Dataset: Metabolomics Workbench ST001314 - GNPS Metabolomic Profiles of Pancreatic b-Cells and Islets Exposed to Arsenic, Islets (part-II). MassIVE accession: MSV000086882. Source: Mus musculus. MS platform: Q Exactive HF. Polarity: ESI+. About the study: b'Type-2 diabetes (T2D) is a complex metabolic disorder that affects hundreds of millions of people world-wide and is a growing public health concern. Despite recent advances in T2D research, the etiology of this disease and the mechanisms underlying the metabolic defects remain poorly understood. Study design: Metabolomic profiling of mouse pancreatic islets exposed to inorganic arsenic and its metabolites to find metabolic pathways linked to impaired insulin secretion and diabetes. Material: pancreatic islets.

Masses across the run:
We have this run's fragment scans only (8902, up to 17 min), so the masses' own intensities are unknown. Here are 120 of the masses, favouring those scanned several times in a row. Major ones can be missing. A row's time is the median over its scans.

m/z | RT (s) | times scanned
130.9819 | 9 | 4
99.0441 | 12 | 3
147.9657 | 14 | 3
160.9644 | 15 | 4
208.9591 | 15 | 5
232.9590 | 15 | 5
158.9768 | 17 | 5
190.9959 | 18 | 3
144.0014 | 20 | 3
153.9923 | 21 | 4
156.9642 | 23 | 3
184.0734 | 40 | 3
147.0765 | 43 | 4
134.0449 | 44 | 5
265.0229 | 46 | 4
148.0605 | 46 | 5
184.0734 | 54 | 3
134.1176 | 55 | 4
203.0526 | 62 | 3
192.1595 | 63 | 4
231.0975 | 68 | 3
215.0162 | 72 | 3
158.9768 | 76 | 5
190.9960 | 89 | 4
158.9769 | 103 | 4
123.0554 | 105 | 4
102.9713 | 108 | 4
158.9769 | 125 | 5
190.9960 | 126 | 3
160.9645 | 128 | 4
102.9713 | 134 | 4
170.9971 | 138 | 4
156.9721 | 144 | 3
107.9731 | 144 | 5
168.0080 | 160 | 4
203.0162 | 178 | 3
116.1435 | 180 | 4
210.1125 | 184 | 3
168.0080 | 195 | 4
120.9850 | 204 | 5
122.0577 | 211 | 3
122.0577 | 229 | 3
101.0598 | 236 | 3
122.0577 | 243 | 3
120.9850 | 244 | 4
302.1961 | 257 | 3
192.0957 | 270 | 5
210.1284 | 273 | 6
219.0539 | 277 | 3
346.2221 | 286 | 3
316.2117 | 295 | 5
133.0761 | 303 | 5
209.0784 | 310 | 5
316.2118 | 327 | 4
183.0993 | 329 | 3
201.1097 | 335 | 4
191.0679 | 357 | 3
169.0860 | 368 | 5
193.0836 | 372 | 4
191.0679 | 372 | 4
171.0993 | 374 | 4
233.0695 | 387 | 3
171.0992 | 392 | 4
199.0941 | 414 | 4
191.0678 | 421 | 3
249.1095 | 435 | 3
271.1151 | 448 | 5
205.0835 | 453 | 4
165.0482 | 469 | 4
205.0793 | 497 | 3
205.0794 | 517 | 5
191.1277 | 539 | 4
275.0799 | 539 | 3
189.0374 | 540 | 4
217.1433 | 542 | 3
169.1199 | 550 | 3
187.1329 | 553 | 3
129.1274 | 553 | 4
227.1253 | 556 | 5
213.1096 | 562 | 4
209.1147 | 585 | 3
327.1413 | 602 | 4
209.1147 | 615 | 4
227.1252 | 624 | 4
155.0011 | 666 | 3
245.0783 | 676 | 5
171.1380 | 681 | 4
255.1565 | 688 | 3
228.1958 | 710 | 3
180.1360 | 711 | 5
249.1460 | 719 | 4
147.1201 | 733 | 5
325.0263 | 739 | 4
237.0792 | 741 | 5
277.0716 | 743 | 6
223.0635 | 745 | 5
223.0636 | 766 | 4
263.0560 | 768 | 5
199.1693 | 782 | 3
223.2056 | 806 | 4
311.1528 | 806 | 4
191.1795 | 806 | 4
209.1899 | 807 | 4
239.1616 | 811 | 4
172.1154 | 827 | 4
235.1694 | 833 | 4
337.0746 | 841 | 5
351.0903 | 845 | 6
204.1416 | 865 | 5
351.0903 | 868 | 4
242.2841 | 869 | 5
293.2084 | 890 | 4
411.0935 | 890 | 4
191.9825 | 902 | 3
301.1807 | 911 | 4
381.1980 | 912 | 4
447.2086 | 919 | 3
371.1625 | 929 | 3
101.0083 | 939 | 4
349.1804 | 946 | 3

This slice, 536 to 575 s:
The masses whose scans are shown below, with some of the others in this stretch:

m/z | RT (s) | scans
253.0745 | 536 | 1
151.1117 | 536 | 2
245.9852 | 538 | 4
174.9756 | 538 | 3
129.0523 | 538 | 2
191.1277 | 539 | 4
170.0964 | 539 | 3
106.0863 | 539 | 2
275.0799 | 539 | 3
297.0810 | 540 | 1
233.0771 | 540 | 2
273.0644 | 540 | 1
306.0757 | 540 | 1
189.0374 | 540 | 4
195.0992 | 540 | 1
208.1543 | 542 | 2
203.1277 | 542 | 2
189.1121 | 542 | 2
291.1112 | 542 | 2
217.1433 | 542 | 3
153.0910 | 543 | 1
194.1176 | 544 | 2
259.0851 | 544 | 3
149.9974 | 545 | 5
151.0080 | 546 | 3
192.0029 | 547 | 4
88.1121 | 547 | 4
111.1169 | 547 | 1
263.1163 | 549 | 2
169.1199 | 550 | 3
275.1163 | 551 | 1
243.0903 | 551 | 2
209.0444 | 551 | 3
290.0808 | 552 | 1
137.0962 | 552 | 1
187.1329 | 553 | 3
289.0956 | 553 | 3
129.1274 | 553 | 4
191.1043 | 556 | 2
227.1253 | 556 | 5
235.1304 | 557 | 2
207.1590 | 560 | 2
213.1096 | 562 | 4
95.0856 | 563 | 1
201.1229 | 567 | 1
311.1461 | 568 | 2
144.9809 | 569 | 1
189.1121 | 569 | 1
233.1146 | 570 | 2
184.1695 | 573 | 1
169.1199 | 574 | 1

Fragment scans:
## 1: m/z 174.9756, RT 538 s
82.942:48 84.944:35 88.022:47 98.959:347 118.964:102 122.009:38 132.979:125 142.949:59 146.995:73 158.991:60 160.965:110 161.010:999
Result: Reads as inorganic or metal-containing ion.

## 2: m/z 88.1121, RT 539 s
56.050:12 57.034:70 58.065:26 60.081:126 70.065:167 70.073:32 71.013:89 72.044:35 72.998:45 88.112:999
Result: Ion C5H14N+, likely [M+H]+ of C5H13N; structure open.

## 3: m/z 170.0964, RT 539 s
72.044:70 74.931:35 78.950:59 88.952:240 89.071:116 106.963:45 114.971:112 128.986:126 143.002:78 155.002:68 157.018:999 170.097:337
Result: Best ion formula, uncertain: C12H12N+. Some main peaks are unassigned, so the spectrum may be mixed.

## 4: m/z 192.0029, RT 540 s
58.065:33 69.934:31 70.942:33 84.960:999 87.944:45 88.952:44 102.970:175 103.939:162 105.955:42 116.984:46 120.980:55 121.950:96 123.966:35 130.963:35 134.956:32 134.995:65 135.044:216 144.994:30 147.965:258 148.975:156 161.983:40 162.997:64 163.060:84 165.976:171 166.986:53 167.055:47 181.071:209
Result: Reads as inorganic or metal-containing ion.

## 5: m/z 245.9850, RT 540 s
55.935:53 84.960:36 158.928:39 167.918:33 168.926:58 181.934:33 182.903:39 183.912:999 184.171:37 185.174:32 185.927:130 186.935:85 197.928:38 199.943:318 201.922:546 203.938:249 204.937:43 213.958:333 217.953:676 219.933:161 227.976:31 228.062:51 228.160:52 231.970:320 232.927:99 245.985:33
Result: Reads as inorganic or metal-containing ion.

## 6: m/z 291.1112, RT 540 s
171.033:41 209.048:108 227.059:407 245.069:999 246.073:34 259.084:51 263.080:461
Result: Mass differences fit C2H4 to 263.080, C2H6O to 245.069. Formula: undetermined. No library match.

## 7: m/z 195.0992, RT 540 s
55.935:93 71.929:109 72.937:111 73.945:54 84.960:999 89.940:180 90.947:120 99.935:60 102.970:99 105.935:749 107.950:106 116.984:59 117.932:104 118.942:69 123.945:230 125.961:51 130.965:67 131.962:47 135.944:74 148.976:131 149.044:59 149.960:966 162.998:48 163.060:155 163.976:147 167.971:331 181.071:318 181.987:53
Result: Reads as inorganic or metal-containing ion.

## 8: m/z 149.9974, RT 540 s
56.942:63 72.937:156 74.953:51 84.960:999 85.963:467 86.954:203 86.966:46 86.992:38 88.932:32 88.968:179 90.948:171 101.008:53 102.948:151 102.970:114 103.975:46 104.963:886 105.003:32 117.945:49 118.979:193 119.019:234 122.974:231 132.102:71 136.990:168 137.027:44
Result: Reads as inorganic or metal-containing ion.

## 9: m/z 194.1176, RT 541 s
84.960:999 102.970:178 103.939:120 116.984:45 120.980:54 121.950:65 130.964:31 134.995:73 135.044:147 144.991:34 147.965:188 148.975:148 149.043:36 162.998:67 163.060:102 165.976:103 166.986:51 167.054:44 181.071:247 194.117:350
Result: Best ion formula, uncertain: C11H16NO2+. This spectrum alone may not be enough to confirm it. Some main peaks are unassigned, so the spectrum may be mixed.

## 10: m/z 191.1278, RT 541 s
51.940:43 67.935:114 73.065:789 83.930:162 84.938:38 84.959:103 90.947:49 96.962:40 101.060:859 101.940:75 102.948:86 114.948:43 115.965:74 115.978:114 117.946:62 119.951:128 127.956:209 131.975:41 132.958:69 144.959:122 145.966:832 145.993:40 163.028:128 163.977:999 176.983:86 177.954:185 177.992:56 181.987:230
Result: Ion formula C9H19O4+; adduct and structure open. A better scan would help confirm this. Some main peaks are unassigned, so the spectrum may be mixed.

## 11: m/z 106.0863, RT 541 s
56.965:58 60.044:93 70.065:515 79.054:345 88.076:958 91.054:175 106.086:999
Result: Tentatively Diethanolamine, OCCNCCO (C4H11NO2, [M+H]+). Likely class: Organonitrogen compounds.
Structure candidates for C4H11NO2 [M+H]+, most likely first:
Diethanolamine, OCCNCCO: 0.56
something else: 0.44
Peak formulas, by exact mass:
60.044 C2H6NO+ loss of C2H6O
70.065 C4H8N+ loss of 2 H2O
88.076 C4H10NO+ loss of H2O
106.086 C4H12NO2+ (precursor)

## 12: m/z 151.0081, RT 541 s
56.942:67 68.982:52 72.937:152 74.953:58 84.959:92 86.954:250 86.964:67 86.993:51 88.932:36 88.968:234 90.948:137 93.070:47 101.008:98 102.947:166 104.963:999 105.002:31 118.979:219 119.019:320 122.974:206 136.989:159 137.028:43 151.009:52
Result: Reads as inorganic or metal-containing ion.

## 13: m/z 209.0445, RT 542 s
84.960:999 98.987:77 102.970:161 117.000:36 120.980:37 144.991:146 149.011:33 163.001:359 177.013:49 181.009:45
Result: Probably not a sample metabolite as such: calcium adduct ion, CaC5H12N3O2Na+.

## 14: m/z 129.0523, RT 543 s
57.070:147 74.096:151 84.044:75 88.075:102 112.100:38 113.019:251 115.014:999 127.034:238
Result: Probably not a sample metabolite as such: magnesium adduct ion, MgC6H10Na+.

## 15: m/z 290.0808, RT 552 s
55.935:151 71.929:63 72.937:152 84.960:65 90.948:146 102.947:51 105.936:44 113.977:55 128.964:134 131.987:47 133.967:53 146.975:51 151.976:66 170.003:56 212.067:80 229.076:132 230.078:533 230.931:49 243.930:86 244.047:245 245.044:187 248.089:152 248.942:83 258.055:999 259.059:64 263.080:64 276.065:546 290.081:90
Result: Probably not a sample metabolite as such: iron adduct ion, FeC11H22O5+.

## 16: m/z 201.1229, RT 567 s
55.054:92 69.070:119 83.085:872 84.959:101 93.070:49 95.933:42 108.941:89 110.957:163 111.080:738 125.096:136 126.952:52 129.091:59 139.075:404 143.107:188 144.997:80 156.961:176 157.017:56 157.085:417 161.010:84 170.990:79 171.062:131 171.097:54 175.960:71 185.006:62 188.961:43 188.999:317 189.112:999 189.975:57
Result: Formula: undetermined. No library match.

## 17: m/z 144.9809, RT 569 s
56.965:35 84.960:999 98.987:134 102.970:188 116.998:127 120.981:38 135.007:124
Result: Reads as inorganic or metal-containing ion.

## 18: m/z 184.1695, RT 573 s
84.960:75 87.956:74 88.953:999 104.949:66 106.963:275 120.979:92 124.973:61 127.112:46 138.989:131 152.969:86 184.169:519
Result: Best ion formula, uncertain: C11H22NO+. This spectrum alone may not be enough to confirm it. Some main peaks are unassigned, so the spectrum may be mixed.

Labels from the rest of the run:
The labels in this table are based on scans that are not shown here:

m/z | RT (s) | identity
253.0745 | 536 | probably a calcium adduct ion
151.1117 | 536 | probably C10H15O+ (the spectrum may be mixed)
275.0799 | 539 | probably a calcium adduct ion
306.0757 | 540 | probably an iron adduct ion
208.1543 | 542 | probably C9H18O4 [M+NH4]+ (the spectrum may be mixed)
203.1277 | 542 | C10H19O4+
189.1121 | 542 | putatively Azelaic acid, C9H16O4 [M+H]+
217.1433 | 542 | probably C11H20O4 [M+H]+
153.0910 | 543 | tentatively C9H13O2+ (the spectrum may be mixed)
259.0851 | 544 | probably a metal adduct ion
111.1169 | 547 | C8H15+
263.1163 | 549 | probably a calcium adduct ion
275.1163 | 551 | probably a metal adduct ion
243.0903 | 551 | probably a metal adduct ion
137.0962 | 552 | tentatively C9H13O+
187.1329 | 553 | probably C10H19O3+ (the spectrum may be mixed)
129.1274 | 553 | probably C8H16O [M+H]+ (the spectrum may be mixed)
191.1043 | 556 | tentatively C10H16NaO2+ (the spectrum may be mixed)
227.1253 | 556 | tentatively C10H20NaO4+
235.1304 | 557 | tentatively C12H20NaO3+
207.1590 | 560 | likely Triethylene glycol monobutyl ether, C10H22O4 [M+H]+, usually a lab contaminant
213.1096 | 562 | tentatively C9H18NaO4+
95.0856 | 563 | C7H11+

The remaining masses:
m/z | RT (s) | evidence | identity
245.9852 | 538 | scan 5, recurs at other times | probably an inorganic or metal-containing ion (perhaps background, or a peak's tail)
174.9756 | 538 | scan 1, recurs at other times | probably an inorganic or metal-containing ion (perhaps background, or a peak's tail)
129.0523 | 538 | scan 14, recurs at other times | probably a magnesium adduct ion (perhaps background, or a peak's tail)
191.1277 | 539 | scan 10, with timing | probably [M+H]+ of the molecule that gives 208.1543 (C9H18O4)
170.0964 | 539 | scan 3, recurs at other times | tentatively C12H12N+ (the spectrum may be mixed) (perhaps background, or a peak's tail)
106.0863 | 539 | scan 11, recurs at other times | tentatively Diethanolamine, C4H11NO2 [M+H]+, usually a lab contaminant (perhaps background, or a peak's tail)
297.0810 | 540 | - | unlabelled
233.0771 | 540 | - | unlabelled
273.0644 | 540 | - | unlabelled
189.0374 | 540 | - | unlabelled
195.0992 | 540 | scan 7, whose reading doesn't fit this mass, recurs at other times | unlabelled (perhaps background, or a peak's tail)
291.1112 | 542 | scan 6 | unlabelled
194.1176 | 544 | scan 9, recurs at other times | tentatively C11H16NO2+ (the spectrum may be mixed) (perhaps background, or a peak's tail)
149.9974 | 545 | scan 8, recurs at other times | probably an inorganic or metal-containing ion (perhaps background, or a peak's tail)
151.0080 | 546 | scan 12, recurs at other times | probably an inorganic or metal-containing ion (perhaps background, or a peak's tail)
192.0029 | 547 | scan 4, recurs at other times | probably an inorganic or metal-containing ion (perhaps background, or a peak's tail)
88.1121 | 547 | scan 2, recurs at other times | probably C5H13N [M+H]+ (perhaps background, or a peak's tail)
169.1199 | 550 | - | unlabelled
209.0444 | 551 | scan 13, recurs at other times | probably a calcium adduct ion (perhaps background, or a peak's tail)
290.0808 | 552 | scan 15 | probably an iron adduct ion
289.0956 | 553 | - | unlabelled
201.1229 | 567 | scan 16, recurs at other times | unlabelled (perhaps background, or a peak's tail)
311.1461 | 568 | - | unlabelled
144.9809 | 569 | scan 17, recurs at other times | probably an inorganic or metal-containing ion (perhaps background, or a peak's tail)
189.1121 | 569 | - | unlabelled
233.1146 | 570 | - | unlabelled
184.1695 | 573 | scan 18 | tentatively C11H22NO+ (the spectrum may be mixed)
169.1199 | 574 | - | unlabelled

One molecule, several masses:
- At 542 s, 2 masses probably come from one molecule, C9H18O4: 208.1543 [M+NH4]+ and 191.1277 [M+H]+.